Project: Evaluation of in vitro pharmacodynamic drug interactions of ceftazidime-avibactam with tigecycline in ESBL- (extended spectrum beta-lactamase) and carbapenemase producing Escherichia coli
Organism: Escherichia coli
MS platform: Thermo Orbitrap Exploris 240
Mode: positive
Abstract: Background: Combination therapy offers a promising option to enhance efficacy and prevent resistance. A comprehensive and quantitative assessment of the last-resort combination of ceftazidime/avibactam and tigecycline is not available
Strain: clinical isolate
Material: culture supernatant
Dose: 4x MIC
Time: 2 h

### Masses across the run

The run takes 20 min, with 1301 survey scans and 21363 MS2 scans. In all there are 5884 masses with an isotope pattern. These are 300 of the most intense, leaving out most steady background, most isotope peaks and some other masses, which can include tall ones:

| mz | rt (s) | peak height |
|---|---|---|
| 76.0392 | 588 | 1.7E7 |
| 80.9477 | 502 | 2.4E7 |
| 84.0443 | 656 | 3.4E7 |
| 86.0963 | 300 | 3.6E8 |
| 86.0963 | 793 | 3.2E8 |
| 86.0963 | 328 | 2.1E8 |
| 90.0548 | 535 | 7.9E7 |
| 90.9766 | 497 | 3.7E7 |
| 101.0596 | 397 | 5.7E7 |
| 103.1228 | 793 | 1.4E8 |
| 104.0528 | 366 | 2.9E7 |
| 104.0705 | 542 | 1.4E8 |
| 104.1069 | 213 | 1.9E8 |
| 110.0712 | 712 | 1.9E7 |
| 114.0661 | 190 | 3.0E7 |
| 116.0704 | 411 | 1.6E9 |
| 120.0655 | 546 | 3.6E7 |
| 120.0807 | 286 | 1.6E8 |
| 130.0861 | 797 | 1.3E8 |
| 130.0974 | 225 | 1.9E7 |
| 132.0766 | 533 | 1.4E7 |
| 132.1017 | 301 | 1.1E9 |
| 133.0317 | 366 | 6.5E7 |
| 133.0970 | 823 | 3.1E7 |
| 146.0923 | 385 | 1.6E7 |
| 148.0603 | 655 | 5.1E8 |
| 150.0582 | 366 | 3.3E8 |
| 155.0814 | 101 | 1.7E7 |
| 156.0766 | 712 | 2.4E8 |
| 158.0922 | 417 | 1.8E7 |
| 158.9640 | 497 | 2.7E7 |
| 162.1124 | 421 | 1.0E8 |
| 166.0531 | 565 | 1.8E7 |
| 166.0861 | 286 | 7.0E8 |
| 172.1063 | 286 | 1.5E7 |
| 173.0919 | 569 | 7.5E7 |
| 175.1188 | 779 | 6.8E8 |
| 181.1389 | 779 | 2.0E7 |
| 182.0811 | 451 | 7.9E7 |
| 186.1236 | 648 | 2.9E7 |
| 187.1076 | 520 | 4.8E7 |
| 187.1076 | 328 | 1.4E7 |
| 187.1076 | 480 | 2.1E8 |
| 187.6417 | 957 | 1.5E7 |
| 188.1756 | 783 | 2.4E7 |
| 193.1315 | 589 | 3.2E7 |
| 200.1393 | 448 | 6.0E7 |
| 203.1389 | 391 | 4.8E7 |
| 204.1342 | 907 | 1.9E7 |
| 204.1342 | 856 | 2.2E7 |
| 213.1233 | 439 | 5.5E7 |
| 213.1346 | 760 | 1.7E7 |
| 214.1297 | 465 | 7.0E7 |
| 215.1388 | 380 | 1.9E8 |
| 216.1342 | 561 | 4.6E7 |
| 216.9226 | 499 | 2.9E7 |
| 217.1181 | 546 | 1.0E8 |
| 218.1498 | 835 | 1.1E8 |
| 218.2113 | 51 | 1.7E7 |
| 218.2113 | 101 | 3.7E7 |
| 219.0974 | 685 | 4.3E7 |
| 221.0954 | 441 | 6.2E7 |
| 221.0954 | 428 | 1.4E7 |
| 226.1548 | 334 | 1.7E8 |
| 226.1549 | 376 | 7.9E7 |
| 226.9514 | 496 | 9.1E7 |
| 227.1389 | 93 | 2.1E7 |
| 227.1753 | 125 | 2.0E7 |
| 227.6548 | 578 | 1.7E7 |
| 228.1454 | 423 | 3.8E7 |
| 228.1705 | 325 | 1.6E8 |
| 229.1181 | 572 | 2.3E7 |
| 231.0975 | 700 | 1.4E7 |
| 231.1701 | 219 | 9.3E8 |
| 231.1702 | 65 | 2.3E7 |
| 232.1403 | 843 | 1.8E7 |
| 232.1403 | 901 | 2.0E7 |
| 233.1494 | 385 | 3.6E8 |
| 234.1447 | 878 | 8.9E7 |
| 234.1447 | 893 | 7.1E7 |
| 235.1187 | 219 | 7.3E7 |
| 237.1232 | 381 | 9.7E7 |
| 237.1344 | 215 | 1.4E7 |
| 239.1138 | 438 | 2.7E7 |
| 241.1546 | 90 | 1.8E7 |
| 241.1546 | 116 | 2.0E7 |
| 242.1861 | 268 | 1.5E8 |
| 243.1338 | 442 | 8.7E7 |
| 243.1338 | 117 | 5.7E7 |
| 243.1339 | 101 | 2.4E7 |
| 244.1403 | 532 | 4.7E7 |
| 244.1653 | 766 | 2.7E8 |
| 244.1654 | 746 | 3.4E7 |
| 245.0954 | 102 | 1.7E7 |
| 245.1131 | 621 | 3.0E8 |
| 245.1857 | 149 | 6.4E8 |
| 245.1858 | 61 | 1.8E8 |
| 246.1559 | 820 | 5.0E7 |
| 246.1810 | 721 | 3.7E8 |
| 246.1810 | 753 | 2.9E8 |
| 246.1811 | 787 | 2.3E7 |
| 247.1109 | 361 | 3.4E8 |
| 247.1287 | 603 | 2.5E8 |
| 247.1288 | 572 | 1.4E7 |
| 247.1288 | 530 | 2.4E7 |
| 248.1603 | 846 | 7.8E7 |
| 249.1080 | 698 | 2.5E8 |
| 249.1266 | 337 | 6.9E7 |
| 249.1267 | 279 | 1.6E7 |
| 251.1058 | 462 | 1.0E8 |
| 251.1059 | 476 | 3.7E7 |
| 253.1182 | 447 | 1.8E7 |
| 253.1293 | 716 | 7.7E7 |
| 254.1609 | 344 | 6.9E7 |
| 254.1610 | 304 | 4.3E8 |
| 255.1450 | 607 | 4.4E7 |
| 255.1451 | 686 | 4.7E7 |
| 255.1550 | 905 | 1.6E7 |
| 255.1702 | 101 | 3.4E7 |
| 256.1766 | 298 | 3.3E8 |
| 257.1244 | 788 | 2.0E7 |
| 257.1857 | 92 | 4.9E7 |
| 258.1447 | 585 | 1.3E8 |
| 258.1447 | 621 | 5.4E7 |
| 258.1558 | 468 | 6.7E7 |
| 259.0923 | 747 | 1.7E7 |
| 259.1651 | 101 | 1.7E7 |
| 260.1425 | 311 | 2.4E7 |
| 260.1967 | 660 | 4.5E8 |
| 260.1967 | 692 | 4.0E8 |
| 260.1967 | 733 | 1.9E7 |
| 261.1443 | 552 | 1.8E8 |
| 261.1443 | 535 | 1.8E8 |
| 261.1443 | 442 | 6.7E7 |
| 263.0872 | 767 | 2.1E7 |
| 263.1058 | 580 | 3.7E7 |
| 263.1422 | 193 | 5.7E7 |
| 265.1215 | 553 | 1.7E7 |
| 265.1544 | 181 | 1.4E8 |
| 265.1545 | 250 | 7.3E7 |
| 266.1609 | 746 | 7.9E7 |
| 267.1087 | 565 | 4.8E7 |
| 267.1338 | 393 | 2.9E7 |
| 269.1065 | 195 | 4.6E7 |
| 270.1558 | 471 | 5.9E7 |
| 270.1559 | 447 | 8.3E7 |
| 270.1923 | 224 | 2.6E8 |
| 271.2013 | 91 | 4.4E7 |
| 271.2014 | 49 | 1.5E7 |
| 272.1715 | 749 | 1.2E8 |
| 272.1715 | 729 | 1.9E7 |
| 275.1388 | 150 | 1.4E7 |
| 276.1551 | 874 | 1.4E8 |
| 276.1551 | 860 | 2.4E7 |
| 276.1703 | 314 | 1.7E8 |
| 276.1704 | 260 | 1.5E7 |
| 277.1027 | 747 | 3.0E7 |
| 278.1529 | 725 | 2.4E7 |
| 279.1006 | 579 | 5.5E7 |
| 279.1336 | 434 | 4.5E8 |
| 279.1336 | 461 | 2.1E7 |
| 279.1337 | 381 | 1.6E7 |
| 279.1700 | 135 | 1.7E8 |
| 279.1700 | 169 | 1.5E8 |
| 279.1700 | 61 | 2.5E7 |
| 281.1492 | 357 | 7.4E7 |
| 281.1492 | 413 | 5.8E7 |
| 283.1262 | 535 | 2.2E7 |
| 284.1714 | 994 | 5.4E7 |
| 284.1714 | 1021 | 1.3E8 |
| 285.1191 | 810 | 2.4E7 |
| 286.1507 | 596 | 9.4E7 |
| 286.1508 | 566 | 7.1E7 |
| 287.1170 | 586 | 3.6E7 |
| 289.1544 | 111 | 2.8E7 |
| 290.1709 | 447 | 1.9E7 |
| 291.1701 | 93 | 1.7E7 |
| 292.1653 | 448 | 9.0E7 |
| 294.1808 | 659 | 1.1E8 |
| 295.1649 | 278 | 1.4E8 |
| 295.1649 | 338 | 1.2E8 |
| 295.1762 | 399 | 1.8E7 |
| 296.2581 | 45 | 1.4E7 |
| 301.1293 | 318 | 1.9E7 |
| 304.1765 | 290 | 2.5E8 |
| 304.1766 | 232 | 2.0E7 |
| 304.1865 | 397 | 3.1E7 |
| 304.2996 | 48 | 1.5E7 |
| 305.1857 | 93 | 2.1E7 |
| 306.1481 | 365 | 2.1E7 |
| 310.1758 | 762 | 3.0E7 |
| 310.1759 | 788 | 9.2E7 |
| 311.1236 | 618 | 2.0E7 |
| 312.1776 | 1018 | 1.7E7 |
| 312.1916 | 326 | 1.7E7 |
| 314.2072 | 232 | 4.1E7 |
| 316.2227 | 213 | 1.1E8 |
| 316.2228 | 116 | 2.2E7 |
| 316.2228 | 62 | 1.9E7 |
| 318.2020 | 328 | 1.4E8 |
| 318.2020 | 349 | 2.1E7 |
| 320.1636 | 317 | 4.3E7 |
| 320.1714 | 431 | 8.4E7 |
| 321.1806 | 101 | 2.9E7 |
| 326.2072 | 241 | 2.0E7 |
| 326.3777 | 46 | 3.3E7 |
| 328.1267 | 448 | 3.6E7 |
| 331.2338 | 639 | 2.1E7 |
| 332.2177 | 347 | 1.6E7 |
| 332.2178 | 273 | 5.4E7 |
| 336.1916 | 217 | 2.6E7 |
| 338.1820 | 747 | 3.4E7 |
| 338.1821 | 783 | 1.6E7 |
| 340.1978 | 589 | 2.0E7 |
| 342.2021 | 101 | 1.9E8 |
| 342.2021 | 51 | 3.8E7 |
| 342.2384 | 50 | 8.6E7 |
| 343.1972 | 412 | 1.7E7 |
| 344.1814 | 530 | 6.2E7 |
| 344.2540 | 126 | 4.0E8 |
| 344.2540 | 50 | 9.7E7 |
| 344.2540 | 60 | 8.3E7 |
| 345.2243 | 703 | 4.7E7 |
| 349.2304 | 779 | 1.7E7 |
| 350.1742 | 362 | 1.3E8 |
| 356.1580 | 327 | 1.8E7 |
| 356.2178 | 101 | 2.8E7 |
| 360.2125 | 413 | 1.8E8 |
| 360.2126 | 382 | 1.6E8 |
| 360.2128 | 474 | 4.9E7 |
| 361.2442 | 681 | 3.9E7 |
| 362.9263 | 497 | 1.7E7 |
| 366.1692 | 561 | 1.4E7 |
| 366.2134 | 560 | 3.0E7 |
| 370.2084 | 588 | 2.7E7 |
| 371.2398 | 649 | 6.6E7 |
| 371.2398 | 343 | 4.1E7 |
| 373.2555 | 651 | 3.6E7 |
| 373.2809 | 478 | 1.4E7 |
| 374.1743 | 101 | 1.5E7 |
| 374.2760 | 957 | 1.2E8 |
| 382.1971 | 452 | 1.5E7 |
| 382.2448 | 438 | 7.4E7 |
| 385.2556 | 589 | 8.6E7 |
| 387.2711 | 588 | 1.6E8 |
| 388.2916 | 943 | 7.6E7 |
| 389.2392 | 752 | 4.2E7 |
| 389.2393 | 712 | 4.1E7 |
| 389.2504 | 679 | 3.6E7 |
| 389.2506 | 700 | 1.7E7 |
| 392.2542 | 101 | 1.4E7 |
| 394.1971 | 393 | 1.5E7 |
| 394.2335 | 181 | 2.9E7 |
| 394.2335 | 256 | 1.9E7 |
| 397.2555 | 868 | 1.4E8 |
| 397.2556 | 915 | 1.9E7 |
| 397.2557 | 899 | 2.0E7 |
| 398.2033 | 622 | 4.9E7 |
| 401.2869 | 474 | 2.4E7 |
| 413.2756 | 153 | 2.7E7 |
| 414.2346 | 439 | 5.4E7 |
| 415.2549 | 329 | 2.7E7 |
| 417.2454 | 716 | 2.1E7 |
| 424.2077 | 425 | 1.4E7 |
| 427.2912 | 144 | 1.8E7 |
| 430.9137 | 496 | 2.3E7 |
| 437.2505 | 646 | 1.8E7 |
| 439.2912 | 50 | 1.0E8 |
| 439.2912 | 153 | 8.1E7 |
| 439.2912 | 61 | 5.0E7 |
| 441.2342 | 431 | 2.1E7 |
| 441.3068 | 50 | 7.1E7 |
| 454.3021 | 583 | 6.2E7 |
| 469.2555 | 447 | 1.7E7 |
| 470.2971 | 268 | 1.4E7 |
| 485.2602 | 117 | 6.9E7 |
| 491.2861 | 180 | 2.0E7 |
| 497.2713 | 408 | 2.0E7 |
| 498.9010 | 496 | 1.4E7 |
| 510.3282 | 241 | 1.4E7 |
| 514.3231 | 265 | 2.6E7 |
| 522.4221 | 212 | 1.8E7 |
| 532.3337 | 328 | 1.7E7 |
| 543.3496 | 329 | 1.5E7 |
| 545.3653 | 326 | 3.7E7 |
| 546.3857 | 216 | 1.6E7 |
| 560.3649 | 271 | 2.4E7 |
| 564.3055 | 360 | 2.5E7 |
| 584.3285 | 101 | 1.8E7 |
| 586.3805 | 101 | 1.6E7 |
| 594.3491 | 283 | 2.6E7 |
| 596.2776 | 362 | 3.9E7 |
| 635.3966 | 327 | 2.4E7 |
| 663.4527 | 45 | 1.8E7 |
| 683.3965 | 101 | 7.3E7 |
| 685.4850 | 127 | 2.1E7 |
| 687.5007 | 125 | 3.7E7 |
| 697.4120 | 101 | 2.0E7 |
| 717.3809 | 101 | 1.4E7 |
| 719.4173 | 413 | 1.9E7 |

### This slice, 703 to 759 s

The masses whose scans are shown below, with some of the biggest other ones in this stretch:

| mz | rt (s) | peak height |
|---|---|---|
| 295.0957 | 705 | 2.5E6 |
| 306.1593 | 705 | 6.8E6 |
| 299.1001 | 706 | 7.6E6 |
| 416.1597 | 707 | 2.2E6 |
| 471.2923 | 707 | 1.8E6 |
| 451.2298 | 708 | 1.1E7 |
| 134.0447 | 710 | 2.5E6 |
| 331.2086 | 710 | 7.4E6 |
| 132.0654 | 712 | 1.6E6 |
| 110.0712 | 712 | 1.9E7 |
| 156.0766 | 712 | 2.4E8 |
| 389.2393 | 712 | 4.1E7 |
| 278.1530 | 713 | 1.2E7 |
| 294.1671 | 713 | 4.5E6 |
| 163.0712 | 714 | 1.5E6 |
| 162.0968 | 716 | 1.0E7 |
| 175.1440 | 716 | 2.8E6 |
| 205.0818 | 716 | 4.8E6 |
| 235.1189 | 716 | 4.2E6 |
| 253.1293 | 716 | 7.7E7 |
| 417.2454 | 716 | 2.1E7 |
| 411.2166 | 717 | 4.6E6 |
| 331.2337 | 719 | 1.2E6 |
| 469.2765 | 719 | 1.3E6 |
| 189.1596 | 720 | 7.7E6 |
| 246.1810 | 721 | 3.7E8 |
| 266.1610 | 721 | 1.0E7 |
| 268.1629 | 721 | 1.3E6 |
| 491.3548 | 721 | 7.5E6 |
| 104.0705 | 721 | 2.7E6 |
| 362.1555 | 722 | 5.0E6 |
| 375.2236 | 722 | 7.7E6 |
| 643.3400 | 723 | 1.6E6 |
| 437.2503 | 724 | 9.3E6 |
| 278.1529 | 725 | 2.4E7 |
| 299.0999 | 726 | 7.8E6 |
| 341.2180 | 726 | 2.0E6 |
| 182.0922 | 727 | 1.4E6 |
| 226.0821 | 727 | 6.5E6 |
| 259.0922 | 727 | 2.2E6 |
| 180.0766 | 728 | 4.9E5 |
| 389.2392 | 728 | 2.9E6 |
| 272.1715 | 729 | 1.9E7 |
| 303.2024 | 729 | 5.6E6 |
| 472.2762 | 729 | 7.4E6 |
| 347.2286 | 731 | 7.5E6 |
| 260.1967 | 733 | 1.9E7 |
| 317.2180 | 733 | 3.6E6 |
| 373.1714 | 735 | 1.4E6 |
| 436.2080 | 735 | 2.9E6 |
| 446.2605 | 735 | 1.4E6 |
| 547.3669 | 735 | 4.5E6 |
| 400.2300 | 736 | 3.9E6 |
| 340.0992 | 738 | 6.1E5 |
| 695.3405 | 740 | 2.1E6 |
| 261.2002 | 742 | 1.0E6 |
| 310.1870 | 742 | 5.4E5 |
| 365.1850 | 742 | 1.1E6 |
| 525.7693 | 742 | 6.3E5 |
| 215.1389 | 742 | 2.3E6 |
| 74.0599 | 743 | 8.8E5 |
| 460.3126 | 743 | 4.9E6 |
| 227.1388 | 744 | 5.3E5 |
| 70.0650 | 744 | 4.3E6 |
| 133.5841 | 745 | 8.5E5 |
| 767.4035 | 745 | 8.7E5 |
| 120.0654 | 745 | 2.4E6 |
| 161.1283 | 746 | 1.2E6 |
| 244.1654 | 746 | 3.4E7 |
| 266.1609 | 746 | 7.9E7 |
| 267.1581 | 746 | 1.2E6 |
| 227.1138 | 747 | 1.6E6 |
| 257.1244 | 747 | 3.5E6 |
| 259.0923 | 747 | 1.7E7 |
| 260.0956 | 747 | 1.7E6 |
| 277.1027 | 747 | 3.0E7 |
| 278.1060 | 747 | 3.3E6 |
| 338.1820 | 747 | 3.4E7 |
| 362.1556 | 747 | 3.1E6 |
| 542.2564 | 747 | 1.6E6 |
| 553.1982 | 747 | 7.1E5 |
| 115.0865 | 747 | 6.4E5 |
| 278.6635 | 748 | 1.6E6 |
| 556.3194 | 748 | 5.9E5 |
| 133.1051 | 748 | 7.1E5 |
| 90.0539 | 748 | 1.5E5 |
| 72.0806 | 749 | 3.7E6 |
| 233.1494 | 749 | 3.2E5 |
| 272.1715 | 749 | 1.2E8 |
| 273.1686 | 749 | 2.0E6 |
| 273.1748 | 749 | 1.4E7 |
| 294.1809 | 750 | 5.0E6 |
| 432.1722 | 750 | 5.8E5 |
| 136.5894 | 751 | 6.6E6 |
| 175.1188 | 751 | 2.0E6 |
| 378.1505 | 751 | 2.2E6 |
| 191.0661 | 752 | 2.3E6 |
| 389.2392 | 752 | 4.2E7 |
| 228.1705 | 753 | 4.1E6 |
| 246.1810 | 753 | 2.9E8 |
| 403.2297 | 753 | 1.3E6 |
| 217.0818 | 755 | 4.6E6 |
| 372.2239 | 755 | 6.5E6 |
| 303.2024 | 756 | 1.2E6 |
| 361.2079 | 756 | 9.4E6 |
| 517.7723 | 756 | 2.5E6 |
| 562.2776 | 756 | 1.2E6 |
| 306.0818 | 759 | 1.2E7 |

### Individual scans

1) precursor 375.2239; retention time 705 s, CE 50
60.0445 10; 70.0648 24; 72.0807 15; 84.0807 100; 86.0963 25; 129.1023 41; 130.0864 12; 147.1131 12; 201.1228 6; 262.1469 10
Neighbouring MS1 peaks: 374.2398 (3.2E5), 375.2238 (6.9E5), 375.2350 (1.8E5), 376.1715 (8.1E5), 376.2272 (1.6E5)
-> Ion C16H31N4O6+, likely [M+H]+ of C16H30N4O6; structure open. (p = 0.97).
Candidates for C16H30N4O6 [M+H]+, with the chance of each: isoleucylaspartyllysine, CCC(C)C(N)C(=O)NC(CC(=O)O)C(=O)NC(CCCCN)C(=O)O (0.24) | leucylaspartyllysine, CC(C)CC(N)C(=O)NC(CC(=O)O)C(=O)NC(CCCCN)C(=O)O (0.07) | not listed (0.69)
Peaks: 201.1228: C9H17N2O3+ | 147.1131: C6H15N2O2+ | 130.0864: C6H12NO2+ | 129.1023: C6H13N2O+ | 86.0963: C5H12N+ | 84.0807: C5H10N+ | 72.0807: C4H10N+ | 70.0648: C4H8N+ | 60.0445: C2H6NO+

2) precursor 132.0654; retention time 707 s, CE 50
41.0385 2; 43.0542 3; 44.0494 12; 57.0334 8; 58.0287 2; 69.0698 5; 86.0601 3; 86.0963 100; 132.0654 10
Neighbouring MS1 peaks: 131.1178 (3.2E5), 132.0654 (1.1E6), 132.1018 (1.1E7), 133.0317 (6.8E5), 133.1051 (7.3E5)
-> Ion formula C5H10NO3+; adduct and structure open. Much of the strong signal is not assigned to this ion. The spectrum may be mixed.

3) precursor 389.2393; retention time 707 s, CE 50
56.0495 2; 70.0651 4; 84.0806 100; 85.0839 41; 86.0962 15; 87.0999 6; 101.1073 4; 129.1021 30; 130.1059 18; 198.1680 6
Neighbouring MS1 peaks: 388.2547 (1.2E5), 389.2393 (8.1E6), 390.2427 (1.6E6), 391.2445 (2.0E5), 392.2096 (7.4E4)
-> Tentatively Lys-Ile-Glu, CCC(C)C(NC(=O)C(N)CCCCN)C(=O)NC(CCC(=O)O)C(=O)O or a related isomer (C17H32N4O6, [M+H]+). (p = 0.50).
Candidates for C17H32N4O6 [M+H]+, with the chance of each: Lys-Ile-Glu, CCC(C)C(NC(=O)C(N)CCCCN)C(=O)NC(CCC(=O)O)C(=O)O (0.30) | Lys-Leu-Glu, CC(C)CC(NC(=O)C(N)CCCCN)C(=O)NC(CCC(=O)O)C(=O)O (0.11) | not listed (0.59)
Peaks: 129.1021: C6H13N2O+ | 101.1073: C5H13N2+ | 86.0962: C5H12N+ | 84.0806: C5H10N+

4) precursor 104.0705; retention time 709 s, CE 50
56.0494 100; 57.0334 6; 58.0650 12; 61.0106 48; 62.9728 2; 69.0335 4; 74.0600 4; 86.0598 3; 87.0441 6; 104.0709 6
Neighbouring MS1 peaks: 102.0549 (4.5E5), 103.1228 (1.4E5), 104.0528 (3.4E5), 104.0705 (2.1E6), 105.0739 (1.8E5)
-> Ion C4H10NO2+, likely [M+H]+ of C4H9NO2; structure open. (p = 0.86).
Candidates for C4H9NO2 [M+H]+, with the chance of each: (3-aminooxetan-3-yl)methanol, NC1(CO)COC1 (0.11) | not listed (0.89)
Peaks: 104.0709: precursor | 87.0441: C4H7O2+ (loss of NH3) | 58.0650: C3H8N+ (loss of CH2O2) | 57.0334: C3H5O+ (loss of CH5NO) | 56.0494: C3H6N+ (loss of CH4O2)

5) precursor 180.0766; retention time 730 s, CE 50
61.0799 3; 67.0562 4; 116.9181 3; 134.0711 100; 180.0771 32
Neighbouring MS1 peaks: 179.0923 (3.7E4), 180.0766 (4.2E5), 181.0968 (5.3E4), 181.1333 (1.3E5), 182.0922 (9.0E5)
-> Ion C8H10N3O2+, likely [M+H]+ of C8H9N3O2; structure open. (p = 0.91).
Candidates for C8H9N3O2 [M+H]+, with the chance of each: 5,6,7,8-tetrahydropyrido[3,4-b]pyrazine-7-carboxylic acid, O=C(O)C1Cc2nccnc2CN1 (0.21) | not listed (0.79)
Peaks: 180.0771: precursor | 134.0711: C7H8N3+ (loss of CH2O2)

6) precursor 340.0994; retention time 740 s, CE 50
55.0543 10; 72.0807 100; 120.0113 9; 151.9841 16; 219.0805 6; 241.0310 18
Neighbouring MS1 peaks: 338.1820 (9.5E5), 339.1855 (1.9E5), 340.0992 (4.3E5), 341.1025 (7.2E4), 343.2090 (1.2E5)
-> Ion C11H22N3O5S2+, likely [M+H]+ of C11H21N3O5S2; structure open. (p = 1.00). Class: Carboxylic acids and derivatives.
Candidates for C11H21N3O5S2 [M+H]+, with the chance of each: CC(C)C(N)C(=O)NC(CSSCC(N)C(=O)O)C(=O)O (in silico) (0.20) | not listed (0.80)
Peaks: 241.0310: C6H13N2O4S2+ (loss of C5H9NO) | 219.0805: C8H15N2O3S+ | 151.9841: C3H6NO2S2+ | 120.0113: C3H6NO2S+ | 72.0807: C4H10N+ | 55.0543: C4H7+

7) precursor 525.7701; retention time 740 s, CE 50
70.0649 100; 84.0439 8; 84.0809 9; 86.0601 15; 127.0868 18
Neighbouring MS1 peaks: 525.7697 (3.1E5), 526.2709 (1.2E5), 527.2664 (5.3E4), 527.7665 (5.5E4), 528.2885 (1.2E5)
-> By mass alone: 127.0868 C6H11N2O+, 86.0601 C4H8NO+, 84.0809 C5H10N+, 84.0439 C4H6NO+, 70.0649 C4H8N+.

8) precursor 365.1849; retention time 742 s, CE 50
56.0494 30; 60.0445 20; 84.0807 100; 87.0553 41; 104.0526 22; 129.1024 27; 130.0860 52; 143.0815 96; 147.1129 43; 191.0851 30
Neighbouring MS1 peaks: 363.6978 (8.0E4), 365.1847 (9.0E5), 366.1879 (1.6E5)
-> Tentatively Ser-Met-Lys, CSCCC(NC(=O)C(N)CO)C(=O)NC(CCCCN)C(=O)O or a related isomer (C14H28N4O5S, [M+H]+). (p = 0.62).
Peaks: 191.0851: C7H15N2O2S+ | 147.1129: C6H15N2O2+ | 143.0815: C6H11N2O2+ | 130.0860: C6H12NO2+ | 129.1024: C6H13N2O+ | 104.0526: C4H10NS+ | 87.0553: C3H7N2O+ | 84.0807: C5H10N+ | 60.0445: C2H6NO+ | 56.0494: C3H6N+

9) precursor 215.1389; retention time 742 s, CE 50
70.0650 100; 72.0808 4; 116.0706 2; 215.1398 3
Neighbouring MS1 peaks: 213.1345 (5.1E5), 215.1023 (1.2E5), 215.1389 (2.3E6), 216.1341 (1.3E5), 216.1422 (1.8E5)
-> [M+H]+ of C10H18N2O3; probably H-Pro-Val-OH, CC(C)C(NC(=O)C1CCCN1)C(=O)O or a near isomer. (p = 0.78).
Peaks: 215.1398: precursor | 70.0650: C4H8N+

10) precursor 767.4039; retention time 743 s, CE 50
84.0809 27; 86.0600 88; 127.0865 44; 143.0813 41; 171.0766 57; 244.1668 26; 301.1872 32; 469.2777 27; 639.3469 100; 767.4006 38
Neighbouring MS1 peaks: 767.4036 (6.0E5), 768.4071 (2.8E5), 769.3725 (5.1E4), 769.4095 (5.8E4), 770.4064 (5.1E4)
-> Ion formula probably C33H55N10O11+. (p = 0.57).
Peaks: 767.4006: precursor | 301.1872: C13H25N4O4+ | 171.0766: C7H11N2O3+ | 143.0813: C6H11N2O2+ | 127.0865: C6H11N2O+ | 86.0600: C4H8NO+ | 84.0809: C5H10N+

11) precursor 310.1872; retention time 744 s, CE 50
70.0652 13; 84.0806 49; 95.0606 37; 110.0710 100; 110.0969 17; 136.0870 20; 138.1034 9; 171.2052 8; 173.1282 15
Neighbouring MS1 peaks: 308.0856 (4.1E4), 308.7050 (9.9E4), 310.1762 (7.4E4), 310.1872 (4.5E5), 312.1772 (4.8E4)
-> Ion formula probably C14H24N5O3+. (p = 0.50).
Candidates for C14H25N5O4 [M+H-H2O]+, with the chance of each: NC(CCCCNCCNC(Cc1cnc[nH]1)C(=O)O)C(=O)O (in silico) (0.08) | NCCCCC(NCCNC(Cc1cnc[nH]1)C(=O)O)C(=O)O (in silico) (0.03) | not listed (0.89)
Peaks: 173.1282: C8H17N2O2+ | 138.1034: C7H12N3+ | 136.0870: C7H10N3+ | 110.0969: C7H12N+ | 110.0710: C5H8N3+ | 95.0606: C5H7N2+ | 84.0806: C5H10N+ | 70.0652: C4H8N+

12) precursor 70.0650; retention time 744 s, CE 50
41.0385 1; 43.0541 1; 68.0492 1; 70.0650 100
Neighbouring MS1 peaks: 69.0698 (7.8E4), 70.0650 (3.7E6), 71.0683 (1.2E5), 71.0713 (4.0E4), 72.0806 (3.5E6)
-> Ion formula C4H8N+; adduct and structure open. Possibly formed in the source. (p = 0.99).
Peaks: 70.0650: precursor | 43.0541: C3H7+ (loss of HCN) | 41.0385: C3H5+ (loss of CH3N)

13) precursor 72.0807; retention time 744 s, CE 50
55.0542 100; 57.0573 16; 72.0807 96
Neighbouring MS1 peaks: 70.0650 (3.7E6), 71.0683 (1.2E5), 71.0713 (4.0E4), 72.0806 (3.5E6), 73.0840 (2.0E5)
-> Ion formula C4H10N+; adduct and structure open. Possibly formed in the source. (p = 1.00).
Peaks: 72.0807: precursor | 55.0542: C4H7+ (loss of NH3)

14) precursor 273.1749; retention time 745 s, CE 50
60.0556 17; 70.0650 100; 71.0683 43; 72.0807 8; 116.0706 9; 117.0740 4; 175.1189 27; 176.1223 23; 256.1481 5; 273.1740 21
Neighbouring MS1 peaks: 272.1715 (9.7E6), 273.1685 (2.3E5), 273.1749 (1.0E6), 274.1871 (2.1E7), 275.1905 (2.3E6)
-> Ion C11H22N5O3+, likely [M+H]+ of C11H21N5O3; structure open. What was isolated is the M+1 isotope of that ion. (p = 0.93)

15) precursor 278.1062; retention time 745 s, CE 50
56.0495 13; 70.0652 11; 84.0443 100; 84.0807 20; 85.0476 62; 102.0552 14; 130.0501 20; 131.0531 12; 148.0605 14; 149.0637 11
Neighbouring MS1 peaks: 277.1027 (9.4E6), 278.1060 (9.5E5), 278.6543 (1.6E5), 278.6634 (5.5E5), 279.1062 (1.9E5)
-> Likely .gamma.-Glutamyl-L-glutamic Acid, NC(CCC(=O)NC(CCC(=O)O)C(=O)O)C(=O)O (C10H16N2O7, [M+H]+). What was isolated is the M+1 isotope of that ion. (p = 0.77)

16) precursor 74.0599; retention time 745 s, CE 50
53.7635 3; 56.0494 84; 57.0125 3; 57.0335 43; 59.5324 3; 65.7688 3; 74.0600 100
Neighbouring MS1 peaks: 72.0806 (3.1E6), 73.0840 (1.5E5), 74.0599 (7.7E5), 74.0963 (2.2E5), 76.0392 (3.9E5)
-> Ion C3H8NO+, likely [M+H]+ of C3H7NO; structure open. (p = 0.83).
Candidates for C3H7NO [M+H]+, with the chance of each: Propanamide, CCC(N)=O (0.35) | 2-aminoprop-2-en-1-ol, C=C(N)CO (0.13) | Aminoacetone, CC(=O)CN (0.09) | N-Methylacetamide, CNC(C)=O (0.08) | not listed (0.35)
Peaks: 74.0600: precursor | 57.0335: C3H5O+ (loss of NH3) | 56.0494: C3H6N+ (loss of H2O)

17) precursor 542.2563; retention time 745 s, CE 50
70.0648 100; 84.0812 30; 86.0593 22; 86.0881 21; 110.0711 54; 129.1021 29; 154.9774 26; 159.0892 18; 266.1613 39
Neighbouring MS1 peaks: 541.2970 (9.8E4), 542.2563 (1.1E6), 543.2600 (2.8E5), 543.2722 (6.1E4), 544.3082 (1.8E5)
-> Ion formula probably C22H36N7O9+. This spectrum alone may not be enough to confirm it. (p = 0.75).
Peaks: 266.1613: C12H20N5O2+ | 129.1021: C6H13N2O+ | 110.0711: C5H8N3+ | 86.0593: C4H8NO+ | 84.0812: C5H10N+ | 70.0648: C4H8N+

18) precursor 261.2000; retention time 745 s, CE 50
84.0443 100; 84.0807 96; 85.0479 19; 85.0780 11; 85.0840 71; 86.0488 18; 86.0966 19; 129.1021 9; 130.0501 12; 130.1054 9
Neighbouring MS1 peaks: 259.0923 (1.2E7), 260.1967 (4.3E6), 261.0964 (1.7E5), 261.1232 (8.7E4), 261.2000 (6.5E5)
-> Tentatively H-Lys-Leu-OH, CC(C)CC(NC(=O)C(N)CCCCN)C(=O)O or a related isomer (C12H25N3O3, [M+H]+). What was isolated is the M+1 isotope of that ion. (p = 0.54)

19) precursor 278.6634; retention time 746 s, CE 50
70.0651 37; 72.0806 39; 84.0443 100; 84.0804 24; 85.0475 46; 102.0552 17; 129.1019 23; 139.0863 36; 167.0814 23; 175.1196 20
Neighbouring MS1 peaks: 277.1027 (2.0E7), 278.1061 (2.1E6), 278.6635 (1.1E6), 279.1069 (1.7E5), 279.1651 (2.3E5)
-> By mass alone: 72.0806 C4H10N+, 70.0651 C4H8N+.

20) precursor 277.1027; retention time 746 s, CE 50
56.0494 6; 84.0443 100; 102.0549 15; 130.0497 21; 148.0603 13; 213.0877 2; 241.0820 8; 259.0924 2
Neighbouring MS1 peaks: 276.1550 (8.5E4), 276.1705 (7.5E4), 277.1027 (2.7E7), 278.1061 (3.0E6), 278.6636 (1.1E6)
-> Tentatively Glu-glu, NC(CCC(=O)O)C(=O)NC(CCC(=O)O)C(=O)O or a related isomer (C10H16N2O7, [M+H]+). (p = 0.70).
Peaks: 241.0820: C10H13N2O5+ (loss of 2 H2O) | 148.0603: C5H10NO4+ | 130.0497: C5H8NO3+ | 102.0549: C4H8NO2+ | 84.0443: C4H6NO+ | 56.0494: C3H6N+

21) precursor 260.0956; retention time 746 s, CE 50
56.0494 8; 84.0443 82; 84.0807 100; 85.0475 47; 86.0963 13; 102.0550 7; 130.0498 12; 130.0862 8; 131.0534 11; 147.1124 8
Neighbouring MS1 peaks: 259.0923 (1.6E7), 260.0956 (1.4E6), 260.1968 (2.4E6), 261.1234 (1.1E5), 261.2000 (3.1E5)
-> Ion formula C10H15N2O6+; adduct and structure open. What was isolated is the M+1 isotope of that ion. (p = 0.93) The spectrum may be mixed.

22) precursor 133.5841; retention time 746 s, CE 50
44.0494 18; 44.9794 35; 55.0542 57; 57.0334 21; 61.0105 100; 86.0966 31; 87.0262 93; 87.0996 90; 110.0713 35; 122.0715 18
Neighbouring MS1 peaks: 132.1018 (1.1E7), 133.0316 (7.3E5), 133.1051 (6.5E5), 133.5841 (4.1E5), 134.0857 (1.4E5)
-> No annotation. The spectrum may be mixed.

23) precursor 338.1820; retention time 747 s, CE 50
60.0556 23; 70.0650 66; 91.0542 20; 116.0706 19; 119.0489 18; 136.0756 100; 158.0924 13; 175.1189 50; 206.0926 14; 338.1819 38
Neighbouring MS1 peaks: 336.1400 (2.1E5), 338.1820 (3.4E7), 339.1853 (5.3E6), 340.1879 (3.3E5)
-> [M+H]+ of C15H23N5O4; probably Kyotorphin, N=C(N)NCCCC(NC(=O)C(N)Cc1ccc(O)cc1)C(=O)O or a near isomer. (p = 0.82). Class: Carboxylic acids and derivatives.
Peaks: 338.1819: precursor | 206.0926: C10H12N3O2+ | 175.1189: C6H15N4O2+ | 158.0924: C6H12N3O2+ | 136.0756: C8H10NO+ | 119.0489: C8H7O+ | 116.0706: C5H10NO2+ | 91.0542: C7H7+ | 70.0650: C4H8N+

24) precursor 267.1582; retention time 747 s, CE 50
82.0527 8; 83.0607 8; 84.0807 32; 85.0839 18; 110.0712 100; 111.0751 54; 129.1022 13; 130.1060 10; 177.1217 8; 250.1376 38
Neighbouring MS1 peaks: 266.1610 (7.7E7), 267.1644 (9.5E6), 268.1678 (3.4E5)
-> By mass alone: 129.1022 C6H13N2O+, 110.0712 C5H8N3+, 84.0807 C5H10N+, 83.0607 C4H7N2+. The spectrum may be mixed.

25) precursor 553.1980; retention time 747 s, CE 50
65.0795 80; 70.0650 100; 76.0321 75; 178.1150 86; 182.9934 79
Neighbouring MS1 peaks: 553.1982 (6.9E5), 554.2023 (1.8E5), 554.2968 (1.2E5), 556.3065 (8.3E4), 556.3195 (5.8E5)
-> Ion formula probably C20H33N4O14+. Another ion of the same compound would help confirm this.

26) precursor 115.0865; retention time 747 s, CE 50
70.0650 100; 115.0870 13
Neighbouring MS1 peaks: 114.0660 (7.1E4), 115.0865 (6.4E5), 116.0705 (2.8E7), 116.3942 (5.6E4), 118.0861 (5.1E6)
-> Ion C5H11N2O+, likely [M+H]+ of C5H10N2O; structure open. This scan alone may not settle the call. (p = 0.78).
Candidates for C5H10N2O [M+H]+, with the chance of each: prolinamide, NC(=O)C1CCCN1 (0.29) | not listed (0.71)
Peaks: 115.0870: precursor | 70.0650: C4H8N+ (loss of CH3NO)

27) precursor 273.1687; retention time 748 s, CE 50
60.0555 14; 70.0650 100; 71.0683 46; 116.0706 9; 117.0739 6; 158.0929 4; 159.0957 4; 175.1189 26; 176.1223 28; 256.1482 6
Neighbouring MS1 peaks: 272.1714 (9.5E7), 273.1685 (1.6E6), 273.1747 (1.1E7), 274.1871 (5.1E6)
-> By mass alone: 70.0650 C4H8N+. The spectrum may be mixed.

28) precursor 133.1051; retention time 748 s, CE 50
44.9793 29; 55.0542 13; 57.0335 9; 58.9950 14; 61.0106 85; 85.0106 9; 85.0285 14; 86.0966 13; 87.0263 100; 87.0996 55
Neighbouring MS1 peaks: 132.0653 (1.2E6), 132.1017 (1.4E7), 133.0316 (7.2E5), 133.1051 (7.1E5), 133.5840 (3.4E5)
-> Ion formula C6H14NO2+; adduct and structure open. What was isolated is the M+1 isotope of that ion. The spectrum may be mixed.

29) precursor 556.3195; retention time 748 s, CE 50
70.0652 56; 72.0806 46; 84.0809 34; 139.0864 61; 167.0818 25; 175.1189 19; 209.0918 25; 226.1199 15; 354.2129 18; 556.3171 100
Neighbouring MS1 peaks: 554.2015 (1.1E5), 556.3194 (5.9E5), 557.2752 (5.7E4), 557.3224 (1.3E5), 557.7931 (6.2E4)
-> Ion C23H42N9O7+, likely [M+H]+ of C23H41N9O7; structure open. (p = 0.85).
Peaks: 556.3171: precursor | 354.2129: C16H28N5O4+ | 226.1199: C12H18O4+• | 209.0918: C10H13N2O3+ | 175.1189: C6H15N4O2+ | 167.0818: C8H11N2O2+ | 139.0864: C7H11N2O+ | 84.0809: C5H10N+ | 72.0806: C4H10N+ | 70.0652: C4H8N+

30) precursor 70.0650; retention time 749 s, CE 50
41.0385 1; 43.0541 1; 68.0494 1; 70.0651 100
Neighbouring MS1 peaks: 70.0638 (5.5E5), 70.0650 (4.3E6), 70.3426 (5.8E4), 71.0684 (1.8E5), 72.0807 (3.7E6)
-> Ion formula C4H8N+; adduct and structure open. (p = 0.99).
Peaks: 70.0651: precursor | 43.0541: C3H7+ (loss of HCN) | 41.0385: C3H5+ (loss of CH3N)

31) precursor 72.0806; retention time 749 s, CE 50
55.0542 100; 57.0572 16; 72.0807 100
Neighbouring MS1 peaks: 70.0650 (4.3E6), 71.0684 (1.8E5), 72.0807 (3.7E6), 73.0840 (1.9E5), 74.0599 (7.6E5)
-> Ion formula C4H10N+; adduct and structure open. Possibly formed in the source. (p = 1.00).
Peaks: 72.0807: precursor | 55.0542: C4H7+ (loss of NH3)

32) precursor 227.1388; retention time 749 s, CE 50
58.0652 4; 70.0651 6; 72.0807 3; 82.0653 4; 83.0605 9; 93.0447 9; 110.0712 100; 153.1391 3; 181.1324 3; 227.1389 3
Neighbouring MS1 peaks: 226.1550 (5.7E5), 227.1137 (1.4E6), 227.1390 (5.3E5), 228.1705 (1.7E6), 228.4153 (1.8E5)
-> Ion C11H19N2O3+, likely [M+H]+ of C11H18N2O3; structure open. The spectrum may be mixed.

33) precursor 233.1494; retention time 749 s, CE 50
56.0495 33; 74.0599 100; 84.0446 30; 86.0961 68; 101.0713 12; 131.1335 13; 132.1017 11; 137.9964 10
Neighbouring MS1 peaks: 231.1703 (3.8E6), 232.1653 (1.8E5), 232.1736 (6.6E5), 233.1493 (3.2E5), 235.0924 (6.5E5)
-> Ion C10H21N2O4+, likely [M+H]+ of C10H20N2O4; structure open. (p = 0.96). Class: Carboxylic acids and derivatives.
Peaks: 132.1017: C6H14NO2+ | 101.0713: C4H9N2O+ | 86.0961: C5H12N+ | 84.0446: C4H6NO+ | 74.0599: C3H8NO+ | 56.0495: C3H6N+

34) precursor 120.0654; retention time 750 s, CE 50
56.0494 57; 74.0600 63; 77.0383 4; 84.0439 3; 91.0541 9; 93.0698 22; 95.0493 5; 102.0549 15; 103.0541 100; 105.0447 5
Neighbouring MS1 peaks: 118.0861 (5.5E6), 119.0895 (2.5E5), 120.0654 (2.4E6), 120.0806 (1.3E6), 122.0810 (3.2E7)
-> Ion formula C4H10NO3+; adduct and structure open. (p = 1.00).
Peaks: 102.0549: C4H8NO2+ (loss of H2O) | 74.0600: C3H8NO+ (loss of CH2O2) | 56.0494: C3H6N+ (loss of CH2O2 + H2O)

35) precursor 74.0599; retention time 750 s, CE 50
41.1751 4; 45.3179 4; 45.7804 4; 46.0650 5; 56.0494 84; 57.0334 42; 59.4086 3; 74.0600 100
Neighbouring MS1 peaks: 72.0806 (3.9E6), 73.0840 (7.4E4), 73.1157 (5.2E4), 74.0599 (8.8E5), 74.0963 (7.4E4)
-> Ion formula C3H8NO+; adduct and structure open. Possibly formed in the source. (p = 1.00).
Peaks: 74.0600: precursor | 57.0334: C3H5O+ (loss of NH3) | 56.0494: C3H6N+ (loss of H2O) | 46.0650: C2H8N+ (loss of CO)

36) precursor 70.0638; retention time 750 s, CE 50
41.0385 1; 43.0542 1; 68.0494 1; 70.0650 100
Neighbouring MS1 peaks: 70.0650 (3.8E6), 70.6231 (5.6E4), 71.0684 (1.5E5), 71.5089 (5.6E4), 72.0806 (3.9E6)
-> Ion formula probably C4H8N+. (p = 0.88).
Peaks: 70.0650: precursor | 43.0542: C3H7+ (loss of HCN) | 41.0385: C3H5+ (loss of CH3N)

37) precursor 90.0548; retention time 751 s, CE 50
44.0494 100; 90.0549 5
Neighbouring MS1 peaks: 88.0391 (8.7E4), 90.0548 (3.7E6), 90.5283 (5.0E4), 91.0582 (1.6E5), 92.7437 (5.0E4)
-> Tentatively Alanine, CC(N)C(=O)O (C3H7NO2, [M+H]+). (p = 0.51).
Candidates for C3H7NO2 [M+H]+, with the chance of each: Alanine, CC(N)C(=O)O (0.51) | Sarcosine, CNCC(=O)O (0.13) | not listed (0.36)
Peaks: 90.0549: precursor | 44.0494: C2H6N+ (loss of CH2O2)

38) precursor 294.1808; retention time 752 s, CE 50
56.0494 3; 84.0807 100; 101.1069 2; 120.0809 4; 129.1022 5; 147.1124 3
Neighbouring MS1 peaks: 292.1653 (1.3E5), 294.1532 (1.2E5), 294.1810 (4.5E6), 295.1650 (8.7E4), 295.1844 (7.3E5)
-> Tentatively Lysylphenylalanine, NCCCCC(N)C(=O)NC(Cc1ccccc1)C(=O)O or a related isomer (C15H23N3O3, [M+H]+). (p = 0.53). Class: Carboxylic acids and derivatives.
Candidates for C15H23N3O3 [M+H]+, with the chance of each: Lysylphenylalanine, NCCCCC(N)C(=O)NC(Cc1ccccc1)C(=O)O (0.35) | phenylalanyllysine, NCCCCC(NC(=O)C(N)Cc1ccccc1)C(=O)O (0.06) | not listed (0.59)
Peaks: 129.1022: C6H13N2O+ | 84.0807: C5H10N+

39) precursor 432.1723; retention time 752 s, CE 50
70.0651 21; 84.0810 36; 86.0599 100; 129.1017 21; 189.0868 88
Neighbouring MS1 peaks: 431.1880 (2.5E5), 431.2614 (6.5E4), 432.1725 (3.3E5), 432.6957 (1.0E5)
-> Ion C16H26N5O9+, likely [M+H]+ of C16H25N5O9; structure open. (p = 0.97).
Peaks: 189.0868: C7H13N2O4+ | 129.1017: C6H13N2O+ | 86.0599: C4H8NO+ | 84.0810: C5H10N+ | 70.0651: C4H8N+

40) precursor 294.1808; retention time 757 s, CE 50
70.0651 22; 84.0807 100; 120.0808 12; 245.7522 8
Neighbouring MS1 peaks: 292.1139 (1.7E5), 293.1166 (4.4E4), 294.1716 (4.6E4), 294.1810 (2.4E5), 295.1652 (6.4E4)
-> Ion C15H24N3O3+, likely [M+H]+ of C15H23N3O3; structure open. (p = 0.85).
Peaks: 120.0808: C8H10N+ | 84.0807: C5H10N+ | 70.0651: C4H8N+

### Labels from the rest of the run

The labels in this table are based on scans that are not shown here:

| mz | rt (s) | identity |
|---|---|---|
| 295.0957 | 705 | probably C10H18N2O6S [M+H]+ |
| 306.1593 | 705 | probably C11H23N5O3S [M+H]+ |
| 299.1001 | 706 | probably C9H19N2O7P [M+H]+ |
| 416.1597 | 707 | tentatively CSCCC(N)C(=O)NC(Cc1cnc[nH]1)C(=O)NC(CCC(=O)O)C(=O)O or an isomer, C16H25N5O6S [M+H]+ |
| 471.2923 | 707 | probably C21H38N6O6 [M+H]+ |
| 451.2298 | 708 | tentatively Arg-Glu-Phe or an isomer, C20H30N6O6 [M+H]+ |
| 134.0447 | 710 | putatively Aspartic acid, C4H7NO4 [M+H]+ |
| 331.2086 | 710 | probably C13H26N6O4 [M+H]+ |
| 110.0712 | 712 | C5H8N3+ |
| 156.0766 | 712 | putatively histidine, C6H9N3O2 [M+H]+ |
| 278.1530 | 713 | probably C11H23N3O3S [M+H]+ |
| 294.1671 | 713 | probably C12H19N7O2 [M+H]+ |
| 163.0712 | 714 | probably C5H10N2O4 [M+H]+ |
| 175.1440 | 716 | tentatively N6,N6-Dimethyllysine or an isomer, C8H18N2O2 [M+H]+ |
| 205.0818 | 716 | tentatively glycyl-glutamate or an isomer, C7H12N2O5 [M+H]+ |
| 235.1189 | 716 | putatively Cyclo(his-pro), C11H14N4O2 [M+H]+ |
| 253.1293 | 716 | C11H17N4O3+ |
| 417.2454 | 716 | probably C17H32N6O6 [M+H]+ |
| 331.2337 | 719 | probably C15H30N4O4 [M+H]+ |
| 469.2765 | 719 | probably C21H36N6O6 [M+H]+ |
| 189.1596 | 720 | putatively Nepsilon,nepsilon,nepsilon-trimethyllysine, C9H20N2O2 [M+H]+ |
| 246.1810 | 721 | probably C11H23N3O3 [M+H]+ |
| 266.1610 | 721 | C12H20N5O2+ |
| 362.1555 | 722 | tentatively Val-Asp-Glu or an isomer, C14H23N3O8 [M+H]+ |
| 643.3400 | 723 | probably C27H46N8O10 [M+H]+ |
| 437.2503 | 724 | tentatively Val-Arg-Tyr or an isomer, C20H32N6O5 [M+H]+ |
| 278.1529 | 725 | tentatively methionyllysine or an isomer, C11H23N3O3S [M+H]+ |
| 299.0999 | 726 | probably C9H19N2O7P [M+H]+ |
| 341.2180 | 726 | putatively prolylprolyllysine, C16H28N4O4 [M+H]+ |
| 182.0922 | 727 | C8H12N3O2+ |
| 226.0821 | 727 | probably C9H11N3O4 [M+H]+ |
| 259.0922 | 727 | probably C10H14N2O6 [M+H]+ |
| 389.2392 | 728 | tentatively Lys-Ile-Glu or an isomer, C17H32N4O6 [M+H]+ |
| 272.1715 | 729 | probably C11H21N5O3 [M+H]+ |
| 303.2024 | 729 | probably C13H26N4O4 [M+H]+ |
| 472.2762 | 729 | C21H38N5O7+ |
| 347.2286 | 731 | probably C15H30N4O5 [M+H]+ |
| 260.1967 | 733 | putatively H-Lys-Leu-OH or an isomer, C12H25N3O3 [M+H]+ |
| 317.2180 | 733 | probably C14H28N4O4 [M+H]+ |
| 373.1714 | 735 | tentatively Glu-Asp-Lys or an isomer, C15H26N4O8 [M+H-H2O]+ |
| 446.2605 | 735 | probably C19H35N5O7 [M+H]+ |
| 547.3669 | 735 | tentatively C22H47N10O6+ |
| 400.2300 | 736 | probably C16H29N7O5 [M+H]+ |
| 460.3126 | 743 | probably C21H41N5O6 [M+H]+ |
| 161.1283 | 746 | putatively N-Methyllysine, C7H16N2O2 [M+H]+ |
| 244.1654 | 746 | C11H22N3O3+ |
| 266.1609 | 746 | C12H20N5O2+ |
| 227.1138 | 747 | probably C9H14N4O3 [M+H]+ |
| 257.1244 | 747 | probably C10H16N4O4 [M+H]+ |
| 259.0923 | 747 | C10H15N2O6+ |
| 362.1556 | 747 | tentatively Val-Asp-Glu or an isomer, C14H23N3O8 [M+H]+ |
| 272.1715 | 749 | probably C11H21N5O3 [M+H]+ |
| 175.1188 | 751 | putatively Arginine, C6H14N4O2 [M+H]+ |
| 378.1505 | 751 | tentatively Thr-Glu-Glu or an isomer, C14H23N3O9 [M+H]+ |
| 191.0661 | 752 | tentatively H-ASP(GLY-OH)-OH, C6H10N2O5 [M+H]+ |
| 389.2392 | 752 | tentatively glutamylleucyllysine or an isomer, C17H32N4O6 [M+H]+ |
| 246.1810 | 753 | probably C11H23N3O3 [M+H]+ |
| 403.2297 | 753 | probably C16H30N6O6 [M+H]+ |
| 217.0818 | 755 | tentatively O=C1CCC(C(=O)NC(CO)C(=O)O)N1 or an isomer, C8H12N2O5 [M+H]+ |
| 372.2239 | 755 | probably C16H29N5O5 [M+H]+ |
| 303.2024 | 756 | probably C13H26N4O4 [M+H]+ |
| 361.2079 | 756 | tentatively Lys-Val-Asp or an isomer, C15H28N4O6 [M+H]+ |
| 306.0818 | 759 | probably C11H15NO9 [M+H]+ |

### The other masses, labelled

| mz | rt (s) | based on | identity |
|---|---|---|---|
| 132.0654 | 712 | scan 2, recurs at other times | probably C5H10NO3+ (the spectrum may be mixed) (perhaps background, or a peak's tail) |
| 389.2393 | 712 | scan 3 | tentatively Lys-Ile-Glu or an isomer, C17H32N4O6 [M+H]+ |
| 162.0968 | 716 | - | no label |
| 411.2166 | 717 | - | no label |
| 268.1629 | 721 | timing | probably [M+Na]+ of the molecule that gives 246.1810 (C11H23N3O3) |
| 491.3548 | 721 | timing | probably [2M+H]+ of the molecule that gives 246.1810 (C11H23N3O3) |
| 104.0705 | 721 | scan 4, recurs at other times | probably C4H9NO2 [M+H]+ (perhaps background, or a peak's tail) |
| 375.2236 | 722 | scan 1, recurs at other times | probably C16H30N4O6 [M+H]+ (perhaps background, or a peak's tail) |
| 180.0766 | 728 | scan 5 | probably C8H9N3O2 [M+H]+ |
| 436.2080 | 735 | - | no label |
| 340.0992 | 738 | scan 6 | probably C11H21N3O5S2 [M+H]+ |
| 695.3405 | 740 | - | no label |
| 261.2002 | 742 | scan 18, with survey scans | probably an isotope peak of 260.1967 |
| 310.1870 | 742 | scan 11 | tentatively C14H24N5O3+ |
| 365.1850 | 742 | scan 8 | tentatively Ser-Met-Lys or an isomer, C14H28N4O5S [M+H]+ |
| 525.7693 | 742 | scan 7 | no label |
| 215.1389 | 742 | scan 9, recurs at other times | likely H-Pro-Val-OH or an isomer, C10H18N2O3 [M+H]+ (perhaps background, or a peak's tail) |
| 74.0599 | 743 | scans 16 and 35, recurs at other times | probably C3H7NO [M+H]+ (perhaps background, or a peak's tail) |
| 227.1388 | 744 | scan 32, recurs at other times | probably C11H18N2O3 [M+H]+ (the spectrum may be mixed) (perhaps background, or a peak's tail) |
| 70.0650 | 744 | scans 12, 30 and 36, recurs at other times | C4H8N+ (perhaps background, or a peak's tail) |
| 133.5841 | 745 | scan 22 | no label |
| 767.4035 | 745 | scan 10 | tentatively C33H55N10O11+ |
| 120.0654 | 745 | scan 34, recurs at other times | C4H10NO3+ (perhaps background, or a peak's tail) |
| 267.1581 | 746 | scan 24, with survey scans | probably an isotope peak of 266.1609 |
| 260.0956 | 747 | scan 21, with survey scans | probably an isotope peak of 259.0923 |
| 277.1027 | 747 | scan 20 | tentatively Glu-glu or an isomer, C10H16N2O7 [M+H]+ |
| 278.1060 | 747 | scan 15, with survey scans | probably an isotope peak of 277.1027 |
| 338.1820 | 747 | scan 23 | likely Kyotorphin or an isomer, C15H23N5O4 [M+H]+ |
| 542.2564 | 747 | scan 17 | tentatively C22H36N7O9+ |
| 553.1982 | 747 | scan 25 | tentatively C20H33N4O14+ |
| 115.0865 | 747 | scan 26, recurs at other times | probably C5H10N2O [M+H]+ (perhaps background, or a peak's tail) |
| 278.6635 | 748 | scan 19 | no label |
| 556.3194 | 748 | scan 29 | probably C23H41N9O7 [M+H]+ |
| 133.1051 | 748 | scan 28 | perhaps an isotope peak of C6H14NO2+ |
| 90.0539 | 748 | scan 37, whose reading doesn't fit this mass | no label |
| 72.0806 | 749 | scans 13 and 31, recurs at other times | C4H10N+ (perhaps background, or a peak's tail) |
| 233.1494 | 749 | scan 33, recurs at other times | probably C10H20N2O4 [M+H]+ (perhaps background, or a peak's tail) |
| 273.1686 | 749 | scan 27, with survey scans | probably an isotope peak of 272.1715 |
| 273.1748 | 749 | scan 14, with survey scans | probably an isotope peak of 272.1715 |
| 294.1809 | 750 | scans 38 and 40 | tentatively Lysylphenylalanine or an isomer, C15H23N3O3 [M+H]+ |
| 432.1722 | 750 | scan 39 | probably C16H25N5O9 [M+H]+ |
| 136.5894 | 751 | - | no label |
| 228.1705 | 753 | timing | probably [M+H-H2O]+ of the molecule that gives 246.1810 (C11H23N3O3) |
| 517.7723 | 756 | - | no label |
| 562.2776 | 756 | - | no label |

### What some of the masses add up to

- At 721 s, 3 masses probably come from one molecule, C11H23N3O3: 246.1810 [M+H]+, 268.1629 [M+Na]+ and 491.3548 [2M+H]+.
- At 753 s, 2 masses probably come from one molecule, C11H23N3O3: 246.1810 [M+H]+ and 228.1705 [M+H-H2O]+.